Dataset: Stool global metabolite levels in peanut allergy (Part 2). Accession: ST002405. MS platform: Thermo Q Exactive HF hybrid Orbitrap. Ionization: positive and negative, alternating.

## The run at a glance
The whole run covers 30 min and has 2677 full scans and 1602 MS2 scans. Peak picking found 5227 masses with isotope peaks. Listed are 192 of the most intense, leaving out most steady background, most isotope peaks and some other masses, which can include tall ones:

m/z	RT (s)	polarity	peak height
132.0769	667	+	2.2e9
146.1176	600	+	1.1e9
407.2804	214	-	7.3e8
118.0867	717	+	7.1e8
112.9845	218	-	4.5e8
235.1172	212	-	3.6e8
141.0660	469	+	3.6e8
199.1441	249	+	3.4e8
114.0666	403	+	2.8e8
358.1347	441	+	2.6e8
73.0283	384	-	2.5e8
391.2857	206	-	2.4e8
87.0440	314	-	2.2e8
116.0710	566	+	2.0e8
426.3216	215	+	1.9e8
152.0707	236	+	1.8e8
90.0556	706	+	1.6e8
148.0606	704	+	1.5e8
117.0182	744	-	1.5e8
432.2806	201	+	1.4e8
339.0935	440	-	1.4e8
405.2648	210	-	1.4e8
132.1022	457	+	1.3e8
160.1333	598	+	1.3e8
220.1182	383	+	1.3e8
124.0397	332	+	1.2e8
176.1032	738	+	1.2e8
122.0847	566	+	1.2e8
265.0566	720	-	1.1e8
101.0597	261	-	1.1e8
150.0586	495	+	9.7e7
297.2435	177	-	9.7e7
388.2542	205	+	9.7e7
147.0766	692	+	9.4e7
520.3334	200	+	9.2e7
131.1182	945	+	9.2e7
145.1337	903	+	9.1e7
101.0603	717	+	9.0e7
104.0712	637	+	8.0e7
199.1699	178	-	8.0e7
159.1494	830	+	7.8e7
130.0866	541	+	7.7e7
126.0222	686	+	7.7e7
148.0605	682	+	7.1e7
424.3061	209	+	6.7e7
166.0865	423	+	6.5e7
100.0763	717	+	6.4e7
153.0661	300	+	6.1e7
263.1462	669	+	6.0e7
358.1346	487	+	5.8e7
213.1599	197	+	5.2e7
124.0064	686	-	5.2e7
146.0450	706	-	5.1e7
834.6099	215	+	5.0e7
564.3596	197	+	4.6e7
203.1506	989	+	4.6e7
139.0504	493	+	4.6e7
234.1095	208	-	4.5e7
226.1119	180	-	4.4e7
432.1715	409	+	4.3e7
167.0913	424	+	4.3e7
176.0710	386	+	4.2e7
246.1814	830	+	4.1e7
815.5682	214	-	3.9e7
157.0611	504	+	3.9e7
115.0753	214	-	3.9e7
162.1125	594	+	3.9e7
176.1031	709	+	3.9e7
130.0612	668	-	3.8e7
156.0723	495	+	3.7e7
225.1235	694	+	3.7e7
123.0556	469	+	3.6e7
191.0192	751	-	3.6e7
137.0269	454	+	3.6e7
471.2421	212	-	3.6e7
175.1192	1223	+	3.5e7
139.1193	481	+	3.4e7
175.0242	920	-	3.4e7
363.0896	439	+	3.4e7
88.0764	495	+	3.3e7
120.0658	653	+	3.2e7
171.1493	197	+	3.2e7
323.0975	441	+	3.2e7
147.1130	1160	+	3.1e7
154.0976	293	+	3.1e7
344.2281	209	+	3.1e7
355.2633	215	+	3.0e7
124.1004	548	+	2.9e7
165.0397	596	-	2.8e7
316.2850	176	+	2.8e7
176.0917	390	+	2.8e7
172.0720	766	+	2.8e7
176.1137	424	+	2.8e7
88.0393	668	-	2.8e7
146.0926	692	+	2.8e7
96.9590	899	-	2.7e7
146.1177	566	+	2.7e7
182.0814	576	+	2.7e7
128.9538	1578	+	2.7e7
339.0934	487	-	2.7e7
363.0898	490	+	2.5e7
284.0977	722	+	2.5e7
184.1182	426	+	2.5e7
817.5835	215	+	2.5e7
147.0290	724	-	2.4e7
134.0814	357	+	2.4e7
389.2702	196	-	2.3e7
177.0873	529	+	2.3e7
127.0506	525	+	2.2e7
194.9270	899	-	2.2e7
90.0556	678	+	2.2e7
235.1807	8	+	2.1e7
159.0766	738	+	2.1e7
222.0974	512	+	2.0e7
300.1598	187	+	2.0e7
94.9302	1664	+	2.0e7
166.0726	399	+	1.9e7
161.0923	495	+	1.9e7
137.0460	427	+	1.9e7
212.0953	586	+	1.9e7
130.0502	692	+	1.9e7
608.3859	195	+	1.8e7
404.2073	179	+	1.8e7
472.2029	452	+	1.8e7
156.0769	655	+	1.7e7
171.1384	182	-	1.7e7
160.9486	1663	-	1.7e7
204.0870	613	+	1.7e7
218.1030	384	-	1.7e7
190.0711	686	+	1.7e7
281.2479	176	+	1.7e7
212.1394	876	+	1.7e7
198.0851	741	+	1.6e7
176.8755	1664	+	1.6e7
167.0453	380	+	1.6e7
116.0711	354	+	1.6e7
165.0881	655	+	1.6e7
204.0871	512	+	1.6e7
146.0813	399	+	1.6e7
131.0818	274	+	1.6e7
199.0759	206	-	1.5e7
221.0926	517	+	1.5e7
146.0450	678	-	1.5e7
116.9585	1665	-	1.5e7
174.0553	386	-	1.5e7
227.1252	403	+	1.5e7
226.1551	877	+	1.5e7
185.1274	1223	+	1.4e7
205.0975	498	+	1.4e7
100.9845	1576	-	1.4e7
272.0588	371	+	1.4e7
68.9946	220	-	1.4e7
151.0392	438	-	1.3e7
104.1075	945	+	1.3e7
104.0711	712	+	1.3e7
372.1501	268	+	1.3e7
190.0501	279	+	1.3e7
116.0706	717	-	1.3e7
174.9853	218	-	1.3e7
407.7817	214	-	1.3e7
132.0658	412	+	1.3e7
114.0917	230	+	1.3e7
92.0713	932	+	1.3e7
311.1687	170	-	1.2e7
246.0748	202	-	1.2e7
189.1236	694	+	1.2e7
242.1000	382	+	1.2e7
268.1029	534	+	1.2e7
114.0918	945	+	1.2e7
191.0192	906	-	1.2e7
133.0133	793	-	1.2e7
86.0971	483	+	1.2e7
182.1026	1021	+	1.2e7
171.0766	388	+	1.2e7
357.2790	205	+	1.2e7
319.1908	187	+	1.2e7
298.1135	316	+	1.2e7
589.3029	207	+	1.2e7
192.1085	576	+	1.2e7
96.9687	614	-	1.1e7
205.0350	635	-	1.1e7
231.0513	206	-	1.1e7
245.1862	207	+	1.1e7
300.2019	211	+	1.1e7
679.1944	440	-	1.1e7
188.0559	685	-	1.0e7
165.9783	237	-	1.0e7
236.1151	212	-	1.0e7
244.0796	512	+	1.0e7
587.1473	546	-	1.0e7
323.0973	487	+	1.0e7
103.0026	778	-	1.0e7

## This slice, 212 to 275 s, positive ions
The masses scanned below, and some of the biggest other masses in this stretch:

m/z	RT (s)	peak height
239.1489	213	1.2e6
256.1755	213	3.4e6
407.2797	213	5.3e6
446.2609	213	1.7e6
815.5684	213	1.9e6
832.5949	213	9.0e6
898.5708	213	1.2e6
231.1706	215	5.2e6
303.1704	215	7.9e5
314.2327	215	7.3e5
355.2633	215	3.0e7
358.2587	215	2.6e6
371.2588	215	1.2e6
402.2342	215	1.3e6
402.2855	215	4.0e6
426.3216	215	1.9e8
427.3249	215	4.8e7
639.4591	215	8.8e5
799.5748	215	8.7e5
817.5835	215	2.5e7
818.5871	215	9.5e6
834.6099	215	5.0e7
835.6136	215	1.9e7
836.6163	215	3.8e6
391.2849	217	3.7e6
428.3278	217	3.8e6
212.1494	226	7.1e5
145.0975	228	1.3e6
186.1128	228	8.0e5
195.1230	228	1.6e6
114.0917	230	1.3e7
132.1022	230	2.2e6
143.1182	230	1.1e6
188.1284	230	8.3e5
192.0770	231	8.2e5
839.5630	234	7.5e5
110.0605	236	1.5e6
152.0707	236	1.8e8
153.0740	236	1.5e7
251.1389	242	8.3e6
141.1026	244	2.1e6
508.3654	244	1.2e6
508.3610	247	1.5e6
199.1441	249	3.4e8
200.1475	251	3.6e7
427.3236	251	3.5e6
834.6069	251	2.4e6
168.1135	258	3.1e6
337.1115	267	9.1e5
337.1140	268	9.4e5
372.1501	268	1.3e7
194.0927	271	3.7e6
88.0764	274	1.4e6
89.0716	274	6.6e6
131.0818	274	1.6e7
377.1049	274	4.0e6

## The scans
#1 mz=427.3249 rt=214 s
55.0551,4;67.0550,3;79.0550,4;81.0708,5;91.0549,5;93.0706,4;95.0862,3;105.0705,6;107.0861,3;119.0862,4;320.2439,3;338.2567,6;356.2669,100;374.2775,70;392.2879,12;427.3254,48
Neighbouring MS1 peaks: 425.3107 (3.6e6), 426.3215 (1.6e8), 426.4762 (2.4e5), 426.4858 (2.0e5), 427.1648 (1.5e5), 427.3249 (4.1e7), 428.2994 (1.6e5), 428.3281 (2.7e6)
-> Ion formula C24H44NO5+; adduct and structure open. What was isolated is the M+1 isotope of that ion.

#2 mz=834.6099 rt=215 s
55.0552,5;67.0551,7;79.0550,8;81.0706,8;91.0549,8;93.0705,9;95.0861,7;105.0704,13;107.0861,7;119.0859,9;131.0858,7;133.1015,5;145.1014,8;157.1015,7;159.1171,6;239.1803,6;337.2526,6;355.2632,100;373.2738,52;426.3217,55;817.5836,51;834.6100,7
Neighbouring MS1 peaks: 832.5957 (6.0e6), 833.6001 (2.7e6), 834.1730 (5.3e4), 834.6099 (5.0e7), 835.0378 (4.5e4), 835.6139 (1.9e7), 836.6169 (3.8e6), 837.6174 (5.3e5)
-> Tentatively cholic acid, CC(CCC(=O)O)C1CCC2C3C(O)CC4CC(O)CCC4(C)C3CC(O)C12C (C24H40O5, [2M+NH4]+). (p = 0.52). Likely class: Steroids and steroid derivatives. This ion alone may not settle the call.
Annotated peaks:
- m/z 55.0552 C4H7+
- m/z 67.0551 C5H7+
- m/z 79.0550 C6H7+
- m/z 81.0706 C6H9+
- m/z 91.0549 C7H7+
- m/z 93.0705 C7H9+
- m/z 95.0861 C7H11+
- m/z 105.0704 C8H9+
- m/z 107.0861 C8H11+
- m/z 119.0859 C9H11+
- m/z 131.0858 C10H11+
- m/z 133.1015 C10H13+
- m/z 145.1014 C11H13+
- m/z 157.1015 C12H13+
- m/z 159.1171 C12H15+
- m/z 239.1803 C18H23+
- m/z 337.2526 C24H33O+
- m/z 355.2632 C24H35O2+
- m/z 373.2738 C24H37O3+
- m/z 426.3217 C24H44NO5+
- m/z 817.5836 C48H81O10+ (NH3 lost)
- m/z 834.6100 C48H84NO10+ precursor

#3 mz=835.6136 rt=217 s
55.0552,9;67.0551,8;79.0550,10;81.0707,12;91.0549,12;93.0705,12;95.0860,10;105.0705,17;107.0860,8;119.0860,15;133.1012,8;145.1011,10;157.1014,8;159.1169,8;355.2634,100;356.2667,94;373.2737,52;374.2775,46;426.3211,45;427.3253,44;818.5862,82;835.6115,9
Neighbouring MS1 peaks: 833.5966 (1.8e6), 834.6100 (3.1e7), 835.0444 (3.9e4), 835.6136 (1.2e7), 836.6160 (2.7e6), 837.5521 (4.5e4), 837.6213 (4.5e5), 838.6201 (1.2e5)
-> By mass alone: 159.1169 C12H15+, 157.1014 C12H13+, 145.1011 C11H13+, 133.1012 C10H13+, 119.0860 C9H11+, 107.0860 C8H11+, 105.0705 C8H9+, 95.0860 C7H11+, 93.0705 C7H9+, 91.0549 C7H7+, 81.0707 C6H9+, 79.0550 C6H7+, 67.0551 C5H7+.

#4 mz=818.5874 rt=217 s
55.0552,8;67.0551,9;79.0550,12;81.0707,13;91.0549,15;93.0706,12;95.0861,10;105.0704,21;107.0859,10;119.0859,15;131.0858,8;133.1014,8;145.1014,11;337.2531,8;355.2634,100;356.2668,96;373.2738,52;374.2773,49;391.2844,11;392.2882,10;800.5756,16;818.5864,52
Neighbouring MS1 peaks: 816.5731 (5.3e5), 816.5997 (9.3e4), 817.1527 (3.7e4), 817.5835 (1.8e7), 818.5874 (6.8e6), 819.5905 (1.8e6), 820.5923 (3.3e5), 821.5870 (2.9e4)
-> Ion formula C48H81O10+; adduct and structure open. What was isolated is the M+1 isotope of that ion. (p = 0.98)

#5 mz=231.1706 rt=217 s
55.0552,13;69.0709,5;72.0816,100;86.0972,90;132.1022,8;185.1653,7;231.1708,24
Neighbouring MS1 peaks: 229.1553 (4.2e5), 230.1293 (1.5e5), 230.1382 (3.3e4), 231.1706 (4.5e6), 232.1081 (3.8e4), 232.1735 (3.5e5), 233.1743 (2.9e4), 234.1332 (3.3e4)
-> [M+H]+ of ValylIsoleucine (C11H22N2O3); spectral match. C(C)(CC)C(NC(=O)C(N)C(C)C)C(=O)O Isomers are not excluded.
Annotated peaks:
- m/z 55.0552 C4H7+
- m/z 72.0816 C4H10N+
- m/z 86.0972 C5H12N+
- m/z 132.1022 C6H14NO2+ (C5H9NO lost)
- m/z 185.1653 C10H21N2O+ (CH2O2 lost)
- m/z 231.1708 C11H23N2O3+ precursor

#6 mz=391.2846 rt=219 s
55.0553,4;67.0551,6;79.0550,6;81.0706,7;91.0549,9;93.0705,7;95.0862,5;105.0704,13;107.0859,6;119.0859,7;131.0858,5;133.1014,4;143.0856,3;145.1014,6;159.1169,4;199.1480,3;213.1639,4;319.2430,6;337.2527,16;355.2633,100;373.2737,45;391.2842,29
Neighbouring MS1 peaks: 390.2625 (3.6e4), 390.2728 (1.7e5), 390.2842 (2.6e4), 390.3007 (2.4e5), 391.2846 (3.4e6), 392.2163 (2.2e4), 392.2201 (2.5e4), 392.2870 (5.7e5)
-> Elutes with scan 2, and the two masses fit one molecule, C24H40O5, as [2M+NH4]+ there and [M+H-H2O]+ here. C24H40O5, seen as [M+H-H2O]+. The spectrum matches cholic acid, CC(CCC(=O)O)C1CCC2C3C(O)CC4CC(O)CCC4(C)C3CC(O)C12C (MSI level 2). (Lipids and lipid-like molecules / Steroids and steroid derivatives).
Annotated peaks:
- m/z 55.0553 C4H7+
- m/z 67.0551 C5H7+
- m/z 79.0550 C6H7+
- m/z 81.0706 C6H9+
- m/z 91.0549 C7H7+
- m/z 93.0705 C7H9+
- m/z 95.0862 C7H11+
- m/z 105.0704 C8H9+
- m/z 107.0859 C8H11+
- m/z 119.0859 C9H11+
- m/z 131.0858 C10H11+
- m/z 133.1014 C10H13+
- m/z 143.0856 C11H11+
- m/z 145.1014 C11H13+
- m/z 159.1169 C12H15+
- m/z 199.1480 C15H19+
- m/z 213.1639 C16H21+
- m/z 337.2527 C24H33O+ (3 H2O lost)
- m/z 355.2633 C24H35O2+ (2 H2O lost)
- m/z 373.2737 C24H37O3+ (H2O lost)
- m/z 391.2842 C24H39O4+ precursor

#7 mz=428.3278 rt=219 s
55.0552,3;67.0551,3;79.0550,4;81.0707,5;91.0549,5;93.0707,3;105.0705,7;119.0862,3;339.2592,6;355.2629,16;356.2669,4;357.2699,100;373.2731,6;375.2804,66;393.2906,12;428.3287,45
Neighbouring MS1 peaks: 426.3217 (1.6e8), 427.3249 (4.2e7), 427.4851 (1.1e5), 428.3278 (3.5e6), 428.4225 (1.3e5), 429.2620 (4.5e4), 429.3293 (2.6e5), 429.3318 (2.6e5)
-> Ion formula probably C24H44NO5+. What was isolated is the M+2 isotope of that ion.

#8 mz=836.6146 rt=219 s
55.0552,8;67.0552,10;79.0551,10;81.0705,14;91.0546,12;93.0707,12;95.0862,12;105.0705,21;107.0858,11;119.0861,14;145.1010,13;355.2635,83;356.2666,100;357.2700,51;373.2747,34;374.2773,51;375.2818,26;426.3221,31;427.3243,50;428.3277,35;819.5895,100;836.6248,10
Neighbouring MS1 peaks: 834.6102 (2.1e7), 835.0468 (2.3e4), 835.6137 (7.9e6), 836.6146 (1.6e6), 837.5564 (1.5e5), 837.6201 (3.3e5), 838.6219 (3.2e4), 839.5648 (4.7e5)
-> Mass differences fit NH3 to 819.5895. By mass alone: 145.1010 C11H13+, 119.0861 C9H11+, 107.0858 C8H11+, 105.0705 C8H9+, 95.0862 C7H11+, 93.0707 C7H9+, 91.0546 C7H7+, 81.0705 C6H9+, 79.0551 C6H7+.

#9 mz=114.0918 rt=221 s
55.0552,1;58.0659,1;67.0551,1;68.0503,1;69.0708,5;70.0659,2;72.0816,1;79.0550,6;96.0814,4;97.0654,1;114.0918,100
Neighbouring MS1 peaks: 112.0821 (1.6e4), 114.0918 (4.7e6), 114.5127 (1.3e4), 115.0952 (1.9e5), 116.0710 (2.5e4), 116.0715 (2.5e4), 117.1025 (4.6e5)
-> Ion formula C6H12NO+; adduct and structure open. (p = 1.00).
Annotated peaks:
- m/z 55.0552 C4H7+ (C2H5NO lost)
- m/z 58.0659 C3H8N+ (C3H4O lost)
- m/z 67.0551 C5H7+ (CH5NO lost)
- m/z 68.0503 C4H6N+ (C2H6O lost)
- m/z 69.0708 C5H9+ (CH3NO lost)
- m/z 70.0659 C4H8N+ (C2H4O lost)
- m/z 72.0816 C4H10N+ (C2H2O lost)
- m/z 79.0550 C6H7+ (H2O + NH3 lost)
- m/z 96.0814 C6H10N+ (H2O lost)
- m/z 97.0654 C6H9O+ (NH3 lost)
- m/z 114.0918 C6H12NO+ precursor

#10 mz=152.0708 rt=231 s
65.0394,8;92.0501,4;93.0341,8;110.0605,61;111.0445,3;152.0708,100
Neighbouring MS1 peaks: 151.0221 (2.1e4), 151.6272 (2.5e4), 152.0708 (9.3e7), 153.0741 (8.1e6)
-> [M+H]+ of Acetaminophen (C8H9NO2); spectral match. C(C)(=O)Nc1ccc(O)cc1 Alternative with the same formula: 2-Acetamidophenol (CC(=O)Nc1ccccc1O). Compound class: Benzenoids > Phenols.
Annotated peaks:
- m/z 65.0394 C5H5+ (C3H5NO2 lost)
- m/z 92.0501 C6H6N+ (C2H4O2 lost)
- m/z 93.0341 C6H5O+ (C2H5NO lost)
- m/z 110.0605 C6H8NO+ (C2H2O lost)
- m/z 111.0445 C6H7O2+ (C2H3N lost)
- m/z 152.0708 C8H10NO2+ precursor

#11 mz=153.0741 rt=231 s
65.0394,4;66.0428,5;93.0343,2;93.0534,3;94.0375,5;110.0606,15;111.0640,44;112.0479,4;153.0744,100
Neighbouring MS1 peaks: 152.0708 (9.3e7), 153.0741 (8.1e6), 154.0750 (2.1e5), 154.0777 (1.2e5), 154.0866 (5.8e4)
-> Ion formula C8H10NO2+; adduct and structure open. What was isolated is the M+1 isotope of that ion.

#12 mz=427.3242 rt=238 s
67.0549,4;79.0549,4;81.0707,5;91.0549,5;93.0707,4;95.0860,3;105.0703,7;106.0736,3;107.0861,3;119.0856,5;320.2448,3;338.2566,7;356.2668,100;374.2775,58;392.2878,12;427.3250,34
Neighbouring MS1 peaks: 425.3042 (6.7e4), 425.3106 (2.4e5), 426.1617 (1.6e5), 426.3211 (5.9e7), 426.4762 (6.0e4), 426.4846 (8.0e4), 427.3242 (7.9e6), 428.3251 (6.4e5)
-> Ion formula C24H44NO5+; adduct and structure open. What was isolated is the M+1 isotope of that ion.

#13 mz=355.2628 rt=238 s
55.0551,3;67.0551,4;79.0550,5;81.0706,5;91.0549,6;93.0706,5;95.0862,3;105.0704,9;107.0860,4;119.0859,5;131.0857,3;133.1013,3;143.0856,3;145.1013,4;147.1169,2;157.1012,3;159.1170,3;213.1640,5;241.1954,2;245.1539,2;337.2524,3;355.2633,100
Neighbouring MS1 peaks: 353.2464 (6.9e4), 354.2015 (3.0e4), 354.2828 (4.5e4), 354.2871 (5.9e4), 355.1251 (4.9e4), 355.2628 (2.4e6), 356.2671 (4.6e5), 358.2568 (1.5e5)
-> This mass peaks at the same time as that of scan 2, which has this ion among its fragments, so it may be a piece formed before the scan. Without that clue: Ion formula C24H35O2+; adduct and structure open. (p = 0.99). Likely class: Steroids and steroid derivatives.
Annotated peaks:
- m/z 55.0551 C4H7+
- m/z 67.0551 C5H7+
- m/z 79.0550 C6H7+
- m/z 81.0706 C6H9+
- m/z 91.0549 C7H7+
- m/z 93.0706 C7H9+
- m/z 95.0862 C7H11+
- m/z 105.0704 C8H9+
- m/z 107.0860 C8H11+
- m/z 119.0859 C9H11+
- m/z 131.0857 C10H11+
- m/z 133.1013 C10H13+
- m/z 143.0856 C11H11+
- m/z 145.1013 C11H13+
- m/z 147.1169 C11H15+
- m/z 157.1012 C12H13+
- m/z 159.1170 C12H15+
- m/z 213.1640 C16H21+
- m/z 241.1954 C18H25+
- m/z 245.1539 C16H21O2+
- m/z 337.2524 C24H33O+ (H2O lost)
- m/z 355.2633 C24H35O2+ precursor

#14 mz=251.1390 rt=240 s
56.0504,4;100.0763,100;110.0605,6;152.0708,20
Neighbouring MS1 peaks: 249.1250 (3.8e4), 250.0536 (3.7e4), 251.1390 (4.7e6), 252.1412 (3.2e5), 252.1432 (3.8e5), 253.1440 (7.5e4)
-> Ion formula probably C13H19N2O3+. This ion alone may not settle the call. (p = 0.84).
Annotated peaks:
- m/z 56.0504 C3H6N+
- m/z 100.0763 C5H10NO+
- m/z 110.0605 C6H8NO+
- m/z 152.0708 C8H10NO2+ (C5H9NO lost)

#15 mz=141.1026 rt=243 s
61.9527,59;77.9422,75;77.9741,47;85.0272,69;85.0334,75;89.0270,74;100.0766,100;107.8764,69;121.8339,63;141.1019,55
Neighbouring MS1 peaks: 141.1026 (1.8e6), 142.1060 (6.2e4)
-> Ion formula probably C7H13N2O+. Much of the strong signal is not assigned to this ion.

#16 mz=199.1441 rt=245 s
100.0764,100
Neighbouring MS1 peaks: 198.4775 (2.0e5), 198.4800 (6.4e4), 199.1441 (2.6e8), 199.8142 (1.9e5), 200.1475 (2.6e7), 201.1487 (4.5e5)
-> Ion formula C10H19N2O2+; adduct and structure open. (p = 0.99).
Annotated peaks:
- m/z 100.0764 C5H10NO+ (C5H9NO lost)

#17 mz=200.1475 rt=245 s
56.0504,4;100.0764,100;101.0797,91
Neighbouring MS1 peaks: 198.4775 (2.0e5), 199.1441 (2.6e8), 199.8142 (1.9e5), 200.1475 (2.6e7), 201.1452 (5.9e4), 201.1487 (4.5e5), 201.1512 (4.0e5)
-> Ion formula C10H19N2O2+; adduct and structure open. What was isolated is the M+1 isotope of that ion. (p = 0.97)

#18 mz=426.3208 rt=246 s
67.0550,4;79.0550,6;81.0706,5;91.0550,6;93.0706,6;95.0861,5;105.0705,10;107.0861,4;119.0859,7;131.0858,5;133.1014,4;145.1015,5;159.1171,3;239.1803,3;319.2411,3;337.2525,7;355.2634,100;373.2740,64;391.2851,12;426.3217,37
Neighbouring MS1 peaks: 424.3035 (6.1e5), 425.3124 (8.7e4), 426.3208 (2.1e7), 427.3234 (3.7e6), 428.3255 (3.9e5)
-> This mass peaks at the same time as that of scan 6, and together they fit one molecule, C24H40O5, as [M+H-H2O]+ there and [M+NH4]+ here. Putatively cholic acid (C24H40O5, [M+NH4]+): CC(CCC(=O)O)C1CCC2C3C(O)CC4CC(O)CCC4(C)C3CC(O)C12C.
Annotated peaks:
- m/z 67.0550 C5H7+
- m/z 79.0550 C6H7+
- m/z 81.0706 C6H9+
- m/z 91.0550 C7H7+
- m/z 93.0706 C7H9+
- m/z 95.0861 C7H11+
- m/z 105.0705 C8H9+
- m/z 107.0861 C8H11+
- m/z 119.0859 C9H11+
- m/z 131.0858 C10H11+
- m/z 133.1014 C10H13+
- m/z 145.1015 C11H13+
- m/z 159.1171 C12H15+
- m/z 337.2525 C24H33O+
- m/z 355.2634 C24H35O2+
- m/z 373.2740 C24H37O3+ (2 H2O + NH3 lost)
- m/z 426.3217 C24H44NO5+ precursor

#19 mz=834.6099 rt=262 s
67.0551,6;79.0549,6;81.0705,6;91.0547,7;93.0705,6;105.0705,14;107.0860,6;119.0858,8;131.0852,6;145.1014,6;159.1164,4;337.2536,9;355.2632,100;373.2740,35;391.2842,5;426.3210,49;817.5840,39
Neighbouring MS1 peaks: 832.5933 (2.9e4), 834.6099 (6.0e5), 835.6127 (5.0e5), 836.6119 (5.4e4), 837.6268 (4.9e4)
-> Tentatively cholic acid, CC(CCC(=O)O)C1CCC2C3C(O)CC4CC(O)CCC4(C)C3CC(O)C12C (C24H40O5, [2M+NH4]+). This ion alone may not settle the call. (p = 0.52).
Annotated peaks:
- m/z 67.0551 C5H7+
- m/z 79.0549 C6H7+
- m/z 81.0705 C6H9+
- m/z 91.0547 C7H7+
- m/z 93.0705 C7H9+
- m/z 105.0705 C8H9+
- m/z 107.0860 C8H11+
- m/z 119.0858 C9H11+
- m/z 131.0852 C10H11+
- m/z 145.1014 C11H13+
- m/z 337.2536 C24H33O+
- m/z 355.2632 C24H35O2+
- m/z 373.2740 C24H37O3+
- m/z 391.2842 C24H39O4+
- m/z 426.3210 C24H44NO5+
- m/z 817.5840 C48H81O10+ (NH3 lost)

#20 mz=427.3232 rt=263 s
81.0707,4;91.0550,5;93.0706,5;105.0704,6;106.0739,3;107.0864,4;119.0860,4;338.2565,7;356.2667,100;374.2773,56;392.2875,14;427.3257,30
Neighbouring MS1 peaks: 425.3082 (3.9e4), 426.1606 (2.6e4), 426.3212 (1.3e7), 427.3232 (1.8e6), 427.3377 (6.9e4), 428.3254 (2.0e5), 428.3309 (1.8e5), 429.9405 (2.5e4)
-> Ion formula C24H44NO5+; adduct and structure open. What was isolated is the M+1 isotope of that ion.

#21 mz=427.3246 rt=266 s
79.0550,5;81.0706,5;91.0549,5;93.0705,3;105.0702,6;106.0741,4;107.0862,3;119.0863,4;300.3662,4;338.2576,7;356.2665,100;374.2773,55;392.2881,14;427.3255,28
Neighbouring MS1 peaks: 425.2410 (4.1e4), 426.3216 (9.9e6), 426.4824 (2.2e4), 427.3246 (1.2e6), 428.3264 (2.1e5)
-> Ion formula C24H44NO5+; adduct and structure open. What was isolated is the M+1 isotope of that ion.

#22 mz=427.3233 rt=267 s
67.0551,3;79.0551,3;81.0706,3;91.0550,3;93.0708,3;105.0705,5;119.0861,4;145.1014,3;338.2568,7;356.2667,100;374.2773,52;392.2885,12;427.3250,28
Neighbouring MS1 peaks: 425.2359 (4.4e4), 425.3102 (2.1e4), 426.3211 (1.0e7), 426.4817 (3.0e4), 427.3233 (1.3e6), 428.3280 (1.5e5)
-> Ion formula probably C24H44NO5+. What was isolated is the M+1 isotope of that ion.

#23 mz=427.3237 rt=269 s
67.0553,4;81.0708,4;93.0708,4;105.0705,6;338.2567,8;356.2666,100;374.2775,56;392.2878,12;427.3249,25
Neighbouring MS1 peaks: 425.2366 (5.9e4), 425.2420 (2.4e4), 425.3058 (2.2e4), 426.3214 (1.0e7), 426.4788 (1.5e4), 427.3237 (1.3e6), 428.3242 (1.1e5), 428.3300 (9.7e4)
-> Ion formula probably C24H44NO5+. What was isolated is the M+1 isotope of that ion.

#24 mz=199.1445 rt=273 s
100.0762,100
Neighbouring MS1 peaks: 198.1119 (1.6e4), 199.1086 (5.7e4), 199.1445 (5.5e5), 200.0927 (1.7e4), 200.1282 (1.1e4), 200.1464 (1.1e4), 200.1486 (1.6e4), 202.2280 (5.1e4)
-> Ion formula C10H19N2O2+; adduct and structure open. (p = 0.96).
Annotated peaks:
- m/z 100.0762 C5H10NO+ (C5H9NO lost)

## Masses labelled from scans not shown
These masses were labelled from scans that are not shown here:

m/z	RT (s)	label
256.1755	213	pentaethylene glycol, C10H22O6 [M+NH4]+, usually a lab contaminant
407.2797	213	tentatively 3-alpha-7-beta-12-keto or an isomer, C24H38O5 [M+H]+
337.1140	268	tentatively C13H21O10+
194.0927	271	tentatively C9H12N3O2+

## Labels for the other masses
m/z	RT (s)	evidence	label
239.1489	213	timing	probably [M+H]+ of the molecule that gives 256.1755 (pentaethylene glycol), usually a lab contaminant
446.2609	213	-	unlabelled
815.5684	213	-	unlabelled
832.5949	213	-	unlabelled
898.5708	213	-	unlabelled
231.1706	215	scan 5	putatively ValylIsoleucine or an isomer, C11H22N2O3 [M+H]+
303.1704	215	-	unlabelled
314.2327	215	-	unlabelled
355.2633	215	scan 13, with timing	C24H35O2+, probably an in-source fragment of the molecule that gives 426.3216 (putatively cholic acid)
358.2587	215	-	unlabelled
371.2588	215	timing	probably [M+H-2H2O]+ of the molecule that gives 407.2797 (tentatively 3-alpha-7-beta-12-keto or an isomer)
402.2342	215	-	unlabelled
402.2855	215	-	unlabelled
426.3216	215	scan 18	putatively cholic acid, C24H40O5 [M+NH4]+
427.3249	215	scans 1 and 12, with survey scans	probably an isotope peak of 426.3216
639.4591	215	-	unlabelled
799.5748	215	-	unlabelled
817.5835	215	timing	probably [2M+H]+ of the molecule that gives 426.3216 (putatively cholic acid)
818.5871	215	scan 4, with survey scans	probably an isotope peak of 817.5835
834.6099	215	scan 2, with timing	probably [2M+NH4]+ of the molecule that gives 426.3216 (putatively cholic acid)
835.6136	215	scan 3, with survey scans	probably an isotope peak of 834.6099
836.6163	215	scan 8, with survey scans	probably an isotope peak of 834.6099
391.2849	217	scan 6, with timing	probably [M+H-H2O]+ of the molecule that gives 426.3216 (putatively cholic acid)
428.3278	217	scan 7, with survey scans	probably an isotope peak of 426.3216
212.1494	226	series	likely a PEG-type polymer or detergent, in a series with steps of C2H4O
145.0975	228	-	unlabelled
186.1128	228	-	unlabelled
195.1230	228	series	likely a PEG-type polymer or detergent, in a series with steps of C2H4O
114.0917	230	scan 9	C6H12NO+
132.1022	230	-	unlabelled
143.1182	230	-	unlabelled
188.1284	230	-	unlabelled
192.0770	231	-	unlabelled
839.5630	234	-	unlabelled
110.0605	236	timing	probably an in-source fragment of the molecule that gives 152.0707 (putatively Acetaminophen or an isomer)
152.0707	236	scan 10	putatively Acetaminophen or an isomer, C8H9NO2 [M+H]+
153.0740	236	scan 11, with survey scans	probably an isotope peak of 152.0707
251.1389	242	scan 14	tentatively C13H19N2O3+
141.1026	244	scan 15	tentatively C7H13N2O+ (the spectrum may be mixed)
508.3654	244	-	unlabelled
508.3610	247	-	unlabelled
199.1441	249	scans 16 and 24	C10H19N2O2+
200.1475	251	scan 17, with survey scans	probably an isotope peak of 199.1441
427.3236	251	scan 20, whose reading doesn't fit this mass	unlabelled
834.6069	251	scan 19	tentatively cholic acid, C24H40O5 [2M+NH4]+
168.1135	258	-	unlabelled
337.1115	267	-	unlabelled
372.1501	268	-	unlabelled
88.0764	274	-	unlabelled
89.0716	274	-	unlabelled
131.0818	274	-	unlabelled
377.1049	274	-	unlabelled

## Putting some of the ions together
- At 213 s, 2 masses probably come from one molecule, pentaethylene glycol (C10H22O6), usually a lab contaminant: 256.1755 [M+NH4]+ and 239.1489 [M+H]+.
- At 213 s, 2 masses probably come from one molecule, tentatively 3-alpha-7-beta-12-keto or an isomer (C24H38O5): 407.2797 [M+H]+ and 371.2588 [M+H-2H2O]+.
- At 215 s, 5 masses probably come from one molecule, putatively cholic acid (C24H40O5): 426.3216 [M+NH4]+, 391.2849 [M+H-H2O]+, 817.5835 [2M+H]+, 834.6099 [2M+NH4]+ and 355.2633 fragment.
- At 236 s, 2 masses probably come from one molecule, putatively Acetaminophen or an isomer (C8H9NO2): 152.0707 [M+H]+ and 110.0605 fragment.